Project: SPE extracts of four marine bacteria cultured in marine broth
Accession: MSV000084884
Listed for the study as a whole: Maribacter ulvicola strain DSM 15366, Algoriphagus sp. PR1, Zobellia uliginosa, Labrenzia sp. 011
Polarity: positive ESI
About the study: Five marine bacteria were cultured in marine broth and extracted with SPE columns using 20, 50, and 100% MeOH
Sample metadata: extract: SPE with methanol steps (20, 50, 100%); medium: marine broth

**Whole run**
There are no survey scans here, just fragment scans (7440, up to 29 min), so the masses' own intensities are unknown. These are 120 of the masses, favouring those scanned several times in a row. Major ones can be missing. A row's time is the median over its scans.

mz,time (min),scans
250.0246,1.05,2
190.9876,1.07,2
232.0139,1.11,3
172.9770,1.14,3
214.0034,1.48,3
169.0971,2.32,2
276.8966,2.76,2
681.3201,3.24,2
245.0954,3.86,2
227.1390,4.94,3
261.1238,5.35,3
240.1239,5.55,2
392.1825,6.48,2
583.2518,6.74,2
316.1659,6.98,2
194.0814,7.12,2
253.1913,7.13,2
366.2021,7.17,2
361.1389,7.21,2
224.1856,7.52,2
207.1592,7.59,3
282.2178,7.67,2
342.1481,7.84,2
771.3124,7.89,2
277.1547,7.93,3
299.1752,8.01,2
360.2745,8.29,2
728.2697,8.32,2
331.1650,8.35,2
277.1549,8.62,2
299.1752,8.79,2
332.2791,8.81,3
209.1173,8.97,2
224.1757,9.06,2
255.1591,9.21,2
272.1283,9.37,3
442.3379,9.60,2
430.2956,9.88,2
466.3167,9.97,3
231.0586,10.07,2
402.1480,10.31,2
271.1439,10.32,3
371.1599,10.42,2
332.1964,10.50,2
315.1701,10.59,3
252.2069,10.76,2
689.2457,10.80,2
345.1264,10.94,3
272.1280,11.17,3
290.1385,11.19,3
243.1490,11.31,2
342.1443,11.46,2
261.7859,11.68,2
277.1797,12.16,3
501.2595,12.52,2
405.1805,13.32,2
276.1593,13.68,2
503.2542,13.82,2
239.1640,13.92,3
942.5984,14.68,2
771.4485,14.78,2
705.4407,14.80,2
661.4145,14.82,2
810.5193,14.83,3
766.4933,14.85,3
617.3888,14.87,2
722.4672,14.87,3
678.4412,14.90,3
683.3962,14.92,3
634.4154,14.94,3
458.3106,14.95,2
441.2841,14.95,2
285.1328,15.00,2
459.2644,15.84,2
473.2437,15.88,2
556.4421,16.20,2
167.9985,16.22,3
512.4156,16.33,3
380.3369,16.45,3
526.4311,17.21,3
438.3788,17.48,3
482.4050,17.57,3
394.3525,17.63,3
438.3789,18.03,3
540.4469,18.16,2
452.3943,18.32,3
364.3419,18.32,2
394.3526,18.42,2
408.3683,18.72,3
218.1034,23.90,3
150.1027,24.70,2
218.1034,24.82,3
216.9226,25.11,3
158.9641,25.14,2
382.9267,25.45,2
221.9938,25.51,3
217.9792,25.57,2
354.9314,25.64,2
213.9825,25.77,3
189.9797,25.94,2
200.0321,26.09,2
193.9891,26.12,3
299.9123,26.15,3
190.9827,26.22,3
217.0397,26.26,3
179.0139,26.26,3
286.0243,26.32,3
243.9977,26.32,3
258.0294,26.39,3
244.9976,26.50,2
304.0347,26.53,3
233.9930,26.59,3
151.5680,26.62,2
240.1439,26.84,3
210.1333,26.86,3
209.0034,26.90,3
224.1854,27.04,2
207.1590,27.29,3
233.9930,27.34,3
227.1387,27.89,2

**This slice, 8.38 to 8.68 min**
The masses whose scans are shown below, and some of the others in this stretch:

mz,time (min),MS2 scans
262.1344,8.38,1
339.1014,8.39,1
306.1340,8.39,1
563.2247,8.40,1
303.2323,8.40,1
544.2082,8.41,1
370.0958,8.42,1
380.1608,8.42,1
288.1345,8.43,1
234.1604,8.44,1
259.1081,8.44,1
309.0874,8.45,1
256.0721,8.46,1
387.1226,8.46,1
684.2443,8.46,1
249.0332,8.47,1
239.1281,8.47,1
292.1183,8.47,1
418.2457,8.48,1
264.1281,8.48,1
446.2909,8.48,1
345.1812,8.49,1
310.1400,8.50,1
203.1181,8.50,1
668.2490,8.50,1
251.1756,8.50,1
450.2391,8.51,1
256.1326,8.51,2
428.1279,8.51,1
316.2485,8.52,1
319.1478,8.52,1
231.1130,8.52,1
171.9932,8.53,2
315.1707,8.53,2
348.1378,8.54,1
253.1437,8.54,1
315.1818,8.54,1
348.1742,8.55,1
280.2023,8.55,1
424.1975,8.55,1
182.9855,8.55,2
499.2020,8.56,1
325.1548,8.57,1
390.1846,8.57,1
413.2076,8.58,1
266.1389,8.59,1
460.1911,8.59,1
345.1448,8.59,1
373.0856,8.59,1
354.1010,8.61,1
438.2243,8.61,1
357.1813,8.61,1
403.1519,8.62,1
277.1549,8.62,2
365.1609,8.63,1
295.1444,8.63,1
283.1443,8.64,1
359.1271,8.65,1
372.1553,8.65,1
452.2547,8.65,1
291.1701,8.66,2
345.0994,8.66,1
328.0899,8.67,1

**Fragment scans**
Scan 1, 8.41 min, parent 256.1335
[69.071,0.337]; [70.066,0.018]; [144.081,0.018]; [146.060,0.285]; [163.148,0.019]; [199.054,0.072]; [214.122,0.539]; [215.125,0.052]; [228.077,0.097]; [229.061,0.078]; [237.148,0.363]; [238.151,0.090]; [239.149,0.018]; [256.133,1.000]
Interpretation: Likely formula C16H17NO2 ([M+H]+, ion C16H18NO2+).
Peak assignments: 69.071: C5H9+; 146.060: C9H8NO+; 214.122: C14H16NO+ (C2H2O lost); 256.133: C16H18NO2+ (precursor)

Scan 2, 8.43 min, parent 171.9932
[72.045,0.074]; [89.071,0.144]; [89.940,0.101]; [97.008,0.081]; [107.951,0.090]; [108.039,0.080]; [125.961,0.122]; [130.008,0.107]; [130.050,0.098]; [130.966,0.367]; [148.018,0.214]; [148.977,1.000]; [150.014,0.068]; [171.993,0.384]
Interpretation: Reads as iron adduct ion (FeC4H8N2O2+).

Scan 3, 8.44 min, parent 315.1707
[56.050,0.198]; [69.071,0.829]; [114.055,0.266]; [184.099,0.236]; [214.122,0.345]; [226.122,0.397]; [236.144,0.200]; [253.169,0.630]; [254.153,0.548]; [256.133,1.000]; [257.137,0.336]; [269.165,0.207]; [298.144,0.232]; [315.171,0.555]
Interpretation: Likely formula C18H22N2O3 ([M+H]+, ion C18H23N2O3+).
Peak assignments: 56.050: C3H6N+; 69.071: C5H9+; 114.055: C5H8NO2+; 184.099: C12H12N2+•; 214.122: C14H16NO+; 226.122: C15H16NO+ (C3H7NO2 lost); 236.144: C17H18N+ (CH5NO3 lost); 253.169: C17H21N2+ (CH2O3 lost); 254.153: C17H20NO+ (CH3NO2 lost); 256.133: C16H18NO2+ (C2H5NO lost); 269.165: C17H21N2O+ (CH2O2 lost); 298.144: C18H20NO3+ (NH3 lost); 315.171: C18H23N2O3+ (precursor)

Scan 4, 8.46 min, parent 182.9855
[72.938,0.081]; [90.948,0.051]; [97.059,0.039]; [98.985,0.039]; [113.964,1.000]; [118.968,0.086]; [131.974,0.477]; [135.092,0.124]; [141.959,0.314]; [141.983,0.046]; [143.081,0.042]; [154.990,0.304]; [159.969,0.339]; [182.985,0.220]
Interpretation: Reads as inorganic or metal-containing ion.

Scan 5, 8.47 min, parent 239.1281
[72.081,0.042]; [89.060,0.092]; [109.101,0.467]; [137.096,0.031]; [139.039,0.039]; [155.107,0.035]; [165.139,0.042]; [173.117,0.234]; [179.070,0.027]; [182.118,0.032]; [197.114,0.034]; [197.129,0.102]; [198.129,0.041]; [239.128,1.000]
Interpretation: Tentative composition C13H19O4+. The call may need more than this one scan.
Peak assignments: 89.060: C4H9O2+; 109.101: C8H13+; 137.096: C9H13O+; 139.039: C7H7O3+; 155.107: C9H15O2+ (C4H4O2 lost); 173.117: C9H17O3+ (C4H2O lost); 179.070: C10H11O3+ (C3H8O lost); 239.128: C13H19O4+ (precursor)

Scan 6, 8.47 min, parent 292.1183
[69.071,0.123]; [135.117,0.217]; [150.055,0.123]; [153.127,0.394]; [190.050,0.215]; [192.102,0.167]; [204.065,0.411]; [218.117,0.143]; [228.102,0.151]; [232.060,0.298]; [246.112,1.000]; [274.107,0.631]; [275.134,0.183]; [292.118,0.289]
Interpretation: Likely formula C15H17NO5 ([M+H]+, ion C15H18NO5+).
Possible structures for C15H17NO5 [M+H]+ (probability): 4-oxo-4-(3-oxo-4-propyl-1,4-benzoxazin-6-yl)butanoic acid, CCCN1C(=O)COc2ccc(C(=O)CCC(=O)O)cc21, p=0.17; CC(C)C1Oc2ccc(C(=O)CCC(=O)O)cc2NC1=O, p=0.07; CC(C)N1C(=O)COc2ccc(C(=O)CCC(=O)O)cc21, p=0.07; CC(C)C(CC(=O)O)C(=O)c1ccc2c(c1)NC(=O)CO2, p=0.04; none of these, p=0.65
Peak assignments: 69.071: C5H9+; 135.117: C10H15+; 150.055: C8H8NO2+; 190.050: C10H8NO3+; 192.102: C11H14NO2+; 204.065: C11H10NO3+ (C4H8O2 lost); 218.117: C13H16NO2+ (C2H2O3 lost); 228.102: C14H14NO2+ (CH2O2 + H2O lost); 232.060: C12H10NO4+ (C3H8O lost); 246.112: C14H16NO3+ (CH2O2 lost); 274.107: C15H16NO4+ (H2O lost); 292.118: C15H18NO5+ (precursor)

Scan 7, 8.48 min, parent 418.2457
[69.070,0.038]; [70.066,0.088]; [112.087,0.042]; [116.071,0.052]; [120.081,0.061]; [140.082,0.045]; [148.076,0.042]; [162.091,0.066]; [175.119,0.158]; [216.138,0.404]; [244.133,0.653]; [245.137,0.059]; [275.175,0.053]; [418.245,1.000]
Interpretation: Likely formula C21H31N5O4 ([M+H]+, ion C21H32N5O4+). Likely class: Carboxylic acids and derivatives.
Possible structures for C21H31N5O4 [M+H]+ (probability): CCCC=CC(=O)NC(Cc1ccccc1)C(=O)NC(CCCNC(=N)N)C(=O)O (in silico), p=0.13; none of these, p=0.87
Peak assignments: 69.070: C5H9+; 70.066: C4H8N+; 112.087: C5H10N3+; 116.071: C5H10NO2+; 120.081: C8H10N+; 140.082: C6H10N3O+; 148.076: C9H10NO+; 162.091: C10H12NO+; 175.119: C6H15N4O2+; 216.138: C14H18NO+; 244.133: C15H18NO2+; 275.175: C16H23N2O2+; 418.245: C21H32N5O4+ (precursor)

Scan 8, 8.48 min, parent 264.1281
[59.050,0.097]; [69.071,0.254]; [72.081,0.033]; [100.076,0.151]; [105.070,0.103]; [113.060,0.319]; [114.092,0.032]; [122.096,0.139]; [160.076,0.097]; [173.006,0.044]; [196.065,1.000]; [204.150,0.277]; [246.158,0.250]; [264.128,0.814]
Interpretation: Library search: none. No confident formula. Losses from the precursor: C5H8 to 196.065. By mass alone: 122.096 C8H12N+, 113.060 C6H9O2+, 105.070 C8H9+, 100.076 C5H10NO+, 69.071 C5H9+, 59.050 C3H7O+.

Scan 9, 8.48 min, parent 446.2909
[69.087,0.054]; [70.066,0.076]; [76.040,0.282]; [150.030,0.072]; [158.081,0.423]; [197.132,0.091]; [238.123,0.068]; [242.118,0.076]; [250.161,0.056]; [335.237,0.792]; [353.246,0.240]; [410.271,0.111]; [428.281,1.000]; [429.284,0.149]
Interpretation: Composition C26H40NO5+; not identified further. Likely class: Steroids and steroid derivatives.
Possible structures (probability): 7-oxo-glycodeoxycholate, CC(CCC(=O)NCC(=O)O)C1CCC2C3C(=O)CC4CC(O)CCC4(C)C3CC(O)C12C as [M+H-H2O]+, p=0.06; CC(CCC(=O)NCC(=O)O)C1CCC2C3C(O)CC4C(O)C(O)CCC4(C)C3CC(O)C12C as [M+H-2H2O]+, p=0.05; none of these, p=0.89
Peak assignments: 70.066: C4H8N+; 76.040: C2H6NO2+; 158.081: C7H12NO3+; 197.132: C15H17+; 238.123: C16H16NO+; 242.118: C15H16NO2+; 335.237: C24H31O+; 353.246: C24H33O2+ (C2H7NO3 lost); 410.271: C26H36NO3+ (2 H2O lost); 428.281: C26H38NO4+ (H2O lost)

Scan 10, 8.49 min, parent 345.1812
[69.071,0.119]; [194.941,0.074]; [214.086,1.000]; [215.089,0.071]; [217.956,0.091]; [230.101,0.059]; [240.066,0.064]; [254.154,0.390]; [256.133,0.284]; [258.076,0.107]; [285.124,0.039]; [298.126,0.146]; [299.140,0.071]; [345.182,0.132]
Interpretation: Likely formula C19H24N2O4 ([M+H]+, ion C19H25N2O4+).
Peak assignments: 69.071: C5H9+; 214.086: C13H12NO2+; 254.154: C17H20NO+ (C2H5NO3 lost); 256.133: C16H18NO2+ (C3H7NO2 lost); 258.076: C14H12NO4+ (C5H13N lost); 299.140: C17H19N2O3+ (C2H6O lost); 345.182: C19H25N2O4+ (precursor)

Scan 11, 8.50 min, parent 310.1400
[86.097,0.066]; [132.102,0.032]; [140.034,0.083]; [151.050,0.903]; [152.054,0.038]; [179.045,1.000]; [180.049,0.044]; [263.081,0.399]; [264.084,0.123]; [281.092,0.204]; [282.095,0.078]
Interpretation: Likely formula C14H19N3O5 ([M+H]+, ion C14H20N3O5+). Likely class: Carboxylic acids and derivatives.
Peak assignments: 86.097: C5H12N+; 140.034: C6H6NO3+; 151.050: C7H7N2O2+; 179.045: C8H7N2O3+

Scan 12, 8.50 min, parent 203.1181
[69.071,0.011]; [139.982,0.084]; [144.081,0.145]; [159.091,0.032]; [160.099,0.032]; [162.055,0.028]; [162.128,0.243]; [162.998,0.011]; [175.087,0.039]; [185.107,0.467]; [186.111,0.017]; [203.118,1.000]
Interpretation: Composition C12H15N2O+; not identified further.
Peak assignments: 144.081: C10H10N+ (C2H5NO lost); 159.091: C10H11N2+ (C2H4O lost); 175.087: C10H11N2O+ (C2H4 lost); 185.107: C12H13N2+ (H2O lost); 203.118: C12H15N2O+ (precursor)

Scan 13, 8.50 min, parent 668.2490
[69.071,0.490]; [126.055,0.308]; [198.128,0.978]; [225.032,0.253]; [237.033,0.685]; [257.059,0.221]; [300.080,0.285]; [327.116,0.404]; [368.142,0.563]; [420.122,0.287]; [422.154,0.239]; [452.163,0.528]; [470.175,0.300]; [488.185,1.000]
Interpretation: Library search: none. Tentative formulas, best first: C38H38NO10+, score 0.39. Losses from the precursor: C6H12O6 to 488.185. By mass alone: 69.071 C5H9+.

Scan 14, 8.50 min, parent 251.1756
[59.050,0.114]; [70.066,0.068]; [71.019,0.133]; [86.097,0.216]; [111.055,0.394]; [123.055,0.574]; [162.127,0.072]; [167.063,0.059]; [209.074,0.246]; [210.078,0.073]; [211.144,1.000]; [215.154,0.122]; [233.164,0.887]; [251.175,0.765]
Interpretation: Composition C14H23N2O2+; not identified further.
Possible structures for C14H22N2O2 [M+H]+ (probability): N-(3-hydroxy-2-pyridinyl)nonanamide, CCCCCCCCC(=O)Nc1ncccc1O, p=0.20; none of these, p=0.80
Peak assignments: 59.050: C3H7O+; 70.066: C4H8N+; 86.097: C5H12N+; 111.055: C5H7N2O+; 123.055: C6H7N2O+; 162.127: C11H16N+ (C3H7NO2 lost); 211.144: C11H19N2O2+ (C3H4 lost); 215.154: C14H19N2+ (2 H2O lost); 233.164: C14H21N2O+ (H2O lost); 251.175: C14H23N2O2+ (precursor)

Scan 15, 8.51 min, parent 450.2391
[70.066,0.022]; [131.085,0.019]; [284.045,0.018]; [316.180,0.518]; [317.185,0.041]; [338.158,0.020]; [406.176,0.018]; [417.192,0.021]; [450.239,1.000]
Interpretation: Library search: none. Tentative formulas, best first: C26H32N3O4+, score 0.76. If right, neutral C26H31N3O4, [M+H]+. Assuming C26H32N3O4+: assigned ions: 316.180 C21H22N3+, 70.066 C4H8N+.

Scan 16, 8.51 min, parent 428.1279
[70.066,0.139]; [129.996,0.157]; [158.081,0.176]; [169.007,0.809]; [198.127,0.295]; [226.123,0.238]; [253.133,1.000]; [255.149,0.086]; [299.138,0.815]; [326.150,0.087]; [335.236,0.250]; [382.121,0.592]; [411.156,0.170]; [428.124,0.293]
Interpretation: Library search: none. Tentative formulas, best first: C21H22N3O5S+, score 0.89. If right, neutral C21H21N3O5S, [M+H]+. Assuming C21H22N3O5S+: peaks explained: 382.121 C20H20N3O3S+, 326.150 C18H20N3O3+, 299.138 C17H19N2O3+, 255.149 C16H19N2O+, 253.133 C16H17N2O+, 198.127 C14H16N+, 169.007 C6H5N2O2S+, 158.081 C7H12NO3+, 129.996 C4H4NO2S+, 70.066 C4H8N+. Losses from the precursor: CH2O2 to 382.121.

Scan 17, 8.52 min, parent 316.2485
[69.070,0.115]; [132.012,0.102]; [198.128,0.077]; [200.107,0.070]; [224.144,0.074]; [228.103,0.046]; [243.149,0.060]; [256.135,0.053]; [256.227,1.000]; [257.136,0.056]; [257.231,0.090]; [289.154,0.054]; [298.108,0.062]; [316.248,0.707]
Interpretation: Composition C17H34NO4+; not identified further.
Peak assignments: 69.070: C5H9+; 256.227: C15H30NO2+ (C2H4O2 lost); 316.248: C17H34NO4+ (precursor)

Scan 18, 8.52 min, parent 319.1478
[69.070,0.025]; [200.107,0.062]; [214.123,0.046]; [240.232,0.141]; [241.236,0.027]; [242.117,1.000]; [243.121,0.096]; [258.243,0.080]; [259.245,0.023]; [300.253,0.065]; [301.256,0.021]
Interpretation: Tentative composition C17H23N2O2S+.
Peak assignments: 200.107: C13H14NO+; 214.123: C14H16NO+; 242.117: C15H16NO2+ (C2H7NS lost)

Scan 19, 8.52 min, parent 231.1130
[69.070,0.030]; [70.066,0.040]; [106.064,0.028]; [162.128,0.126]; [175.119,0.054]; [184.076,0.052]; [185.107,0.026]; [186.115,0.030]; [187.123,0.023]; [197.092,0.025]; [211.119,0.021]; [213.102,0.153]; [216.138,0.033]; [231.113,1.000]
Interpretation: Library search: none. No confident formula. Losses from the precursor: H2O to 213.102, CO2 to 187.123, CH2O2 to 185.107. By mass alone: 70.066 C4H8N+, 69.070 C5H9+. Often a marker: 70.066 (proline immonium); isomers are possible.

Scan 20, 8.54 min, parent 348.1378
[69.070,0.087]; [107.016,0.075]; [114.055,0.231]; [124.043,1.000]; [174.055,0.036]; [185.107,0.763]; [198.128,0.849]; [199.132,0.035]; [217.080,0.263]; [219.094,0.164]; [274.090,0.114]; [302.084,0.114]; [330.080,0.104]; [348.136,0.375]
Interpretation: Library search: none. Tentative formulas, best first: C17H22N3O3S+, score 0.76. If right, neutral C17H21N3O3S, [M+H]+. Assuming C17H22N3O3S+: assigned product ions: 302.084 C16H16NO3S+, 274.090 C15H16NO2S+, 219.094 C12H15N2S+, 217.080 C12H13N2S+, 198.128 C14H16N+, 185.107 C12H13N2+, 124.043 C3H10NO2S+, 114.055 C5H8NO2+, 107.016 C3H7O2S+, 69.070 C5H9+. Losses from the precursor: C5H7NO3 to 219.094.

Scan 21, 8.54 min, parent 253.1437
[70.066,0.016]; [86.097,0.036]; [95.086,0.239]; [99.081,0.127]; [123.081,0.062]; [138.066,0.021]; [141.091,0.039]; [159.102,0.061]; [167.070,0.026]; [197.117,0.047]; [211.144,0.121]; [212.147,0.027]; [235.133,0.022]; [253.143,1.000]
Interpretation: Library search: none. No confident formula. By mass alone: 123.081 C8H11O+, 99.081 C6H11O+, 95.086 C7H11+, 86.097 C5H12N+, 70.066 C4H8N+.

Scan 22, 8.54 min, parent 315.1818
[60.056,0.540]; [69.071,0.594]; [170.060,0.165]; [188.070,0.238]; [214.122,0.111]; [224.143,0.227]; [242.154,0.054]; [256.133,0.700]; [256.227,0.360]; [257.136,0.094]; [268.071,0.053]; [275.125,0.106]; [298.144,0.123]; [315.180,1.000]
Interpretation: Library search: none. Tentative formulas, best first: C17H23N4O2+, score 0.37. By mass alone: 69.071 C5H9+.

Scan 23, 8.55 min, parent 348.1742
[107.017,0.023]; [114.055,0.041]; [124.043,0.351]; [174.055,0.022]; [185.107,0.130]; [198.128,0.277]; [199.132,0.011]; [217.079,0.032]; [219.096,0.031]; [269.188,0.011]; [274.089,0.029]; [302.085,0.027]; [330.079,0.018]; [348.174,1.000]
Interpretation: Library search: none. Tentative formulas, best first: C18H26N3O2S+, score 0.49. By mass alone: 114.055 C5H8NO2+.

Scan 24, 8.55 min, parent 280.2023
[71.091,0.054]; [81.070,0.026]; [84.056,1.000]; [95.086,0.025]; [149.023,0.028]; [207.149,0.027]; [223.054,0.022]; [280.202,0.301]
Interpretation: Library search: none. Tentative formulas, best first: C15H26N3O2+, score 0.71. If right, neutral C15H25N3O2, [M+H]+.

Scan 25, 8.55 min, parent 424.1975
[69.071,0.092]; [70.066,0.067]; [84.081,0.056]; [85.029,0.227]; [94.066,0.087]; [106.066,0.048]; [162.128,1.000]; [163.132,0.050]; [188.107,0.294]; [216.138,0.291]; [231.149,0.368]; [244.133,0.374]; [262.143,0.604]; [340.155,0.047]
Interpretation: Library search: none. Tentative formulas, best first: C21H30NO8+, score 0.50. Losses from the precursor: C6H10O5 to 262.143, C6H12O6 to 244.133. By mass alone: 162.128 C11H16N+, 94.066 C6H8N+, 85.029 C4H5O2+, 84.081 C5H10N+, 70.066 C4H8N+, 69.071 C5H9+.

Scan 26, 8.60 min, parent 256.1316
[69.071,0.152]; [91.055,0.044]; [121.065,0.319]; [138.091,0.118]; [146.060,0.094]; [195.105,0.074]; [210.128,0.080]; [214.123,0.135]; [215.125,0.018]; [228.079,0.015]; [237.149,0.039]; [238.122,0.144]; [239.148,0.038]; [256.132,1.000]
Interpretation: Composition C16H18NO2+; not identified further. Possibly formed in the source.
Peak assignments: 69.071: C5H9+; 91.055: C7H7+; 121.065: C8H9O+; 138.091: C8H12NO+; 146.060: C9H8NO+; 195.105: C14H13N+•; 210.128: C15H16N+ (CH2O2 lost); 214.123: C14H16NO+ (C2H2O lost); 238.122: C16H16NO+ (H2O lost); 256.132: C16H18NO2+ (precursor)

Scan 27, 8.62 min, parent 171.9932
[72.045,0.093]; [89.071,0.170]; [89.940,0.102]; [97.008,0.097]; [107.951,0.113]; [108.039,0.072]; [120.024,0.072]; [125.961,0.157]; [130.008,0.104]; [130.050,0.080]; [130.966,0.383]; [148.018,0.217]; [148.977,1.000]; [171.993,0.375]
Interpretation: Reads as iron adduct ion (FeC4H8N2O2+).

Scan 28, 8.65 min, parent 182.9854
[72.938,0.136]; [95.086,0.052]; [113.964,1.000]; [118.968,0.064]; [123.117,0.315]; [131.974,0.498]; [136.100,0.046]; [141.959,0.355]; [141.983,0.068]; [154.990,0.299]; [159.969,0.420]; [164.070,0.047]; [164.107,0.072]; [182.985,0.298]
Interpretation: Reads as inorganic or metal-containing ion.

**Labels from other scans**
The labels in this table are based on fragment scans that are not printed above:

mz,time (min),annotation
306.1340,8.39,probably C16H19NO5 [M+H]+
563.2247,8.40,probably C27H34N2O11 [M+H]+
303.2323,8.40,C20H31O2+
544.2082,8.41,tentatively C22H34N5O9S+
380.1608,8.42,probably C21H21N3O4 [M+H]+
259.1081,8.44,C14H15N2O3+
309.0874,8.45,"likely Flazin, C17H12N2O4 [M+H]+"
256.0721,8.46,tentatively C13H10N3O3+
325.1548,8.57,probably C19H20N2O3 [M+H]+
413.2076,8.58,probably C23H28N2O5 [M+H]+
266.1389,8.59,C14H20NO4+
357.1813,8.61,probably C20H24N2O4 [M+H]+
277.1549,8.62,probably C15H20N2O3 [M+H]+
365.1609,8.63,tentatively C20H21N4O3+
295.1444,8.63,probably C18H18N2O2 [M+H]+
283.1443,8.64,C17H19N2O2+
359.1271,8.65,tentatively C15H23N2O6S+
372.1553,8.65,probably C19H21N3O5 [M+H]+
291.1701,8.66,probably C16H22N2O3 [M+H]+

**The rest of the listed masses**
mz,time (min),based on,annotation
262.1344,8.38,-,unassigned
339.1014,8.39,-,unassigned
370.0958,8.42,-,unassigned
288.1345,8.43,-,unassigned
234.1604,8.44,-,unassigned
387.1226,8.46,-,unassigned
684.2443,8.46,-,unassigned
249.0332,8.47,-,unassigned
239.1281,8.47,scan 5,tentatively C13H19O4+
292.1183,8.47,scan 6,probably C15H17NO5 [M+H]+
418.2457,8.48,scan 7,probably C21H31N5O4 [M+H]+
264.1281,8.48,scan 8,unassigned
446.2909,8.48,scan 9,C26H40NO5+
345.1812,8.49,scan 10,probably C19H24N2O4 [M+H]+
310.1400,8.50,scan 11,probably C14H19N3O5 [M+H]+
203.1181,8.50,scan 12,C12H15N2O+
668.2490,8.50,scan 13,unassigned
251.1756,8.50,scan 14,C14H23N2O2+
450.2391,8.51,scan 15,unassigned
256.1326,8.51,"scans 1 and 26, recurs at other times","probably C16H17NO2 [M+H]+ (perhaps background, or a peak's tail)"
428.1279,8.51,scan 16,unassigned
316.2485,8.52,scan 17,C17H34NO4+
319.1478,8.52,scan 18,tentatively C17H23N2O2S+
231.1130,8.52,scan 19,unassigned
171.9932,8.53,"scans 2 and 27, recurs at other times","probably an iron adduct ion (perhaps background, or a peak's tail)"
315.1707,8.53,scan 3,probably C18H22N2O3 [M+H]+
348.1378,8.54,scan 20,unassigned
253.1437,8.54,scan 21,unassigned
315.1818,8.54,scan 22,unassigned
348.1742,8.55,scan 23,unassigned
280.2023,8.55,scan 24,unassigned
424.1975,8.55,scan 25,unassigned
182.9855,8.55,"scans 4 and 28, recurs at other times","probably an inorganic or metal-containing ion (perhaps background, or a peak's tail)"
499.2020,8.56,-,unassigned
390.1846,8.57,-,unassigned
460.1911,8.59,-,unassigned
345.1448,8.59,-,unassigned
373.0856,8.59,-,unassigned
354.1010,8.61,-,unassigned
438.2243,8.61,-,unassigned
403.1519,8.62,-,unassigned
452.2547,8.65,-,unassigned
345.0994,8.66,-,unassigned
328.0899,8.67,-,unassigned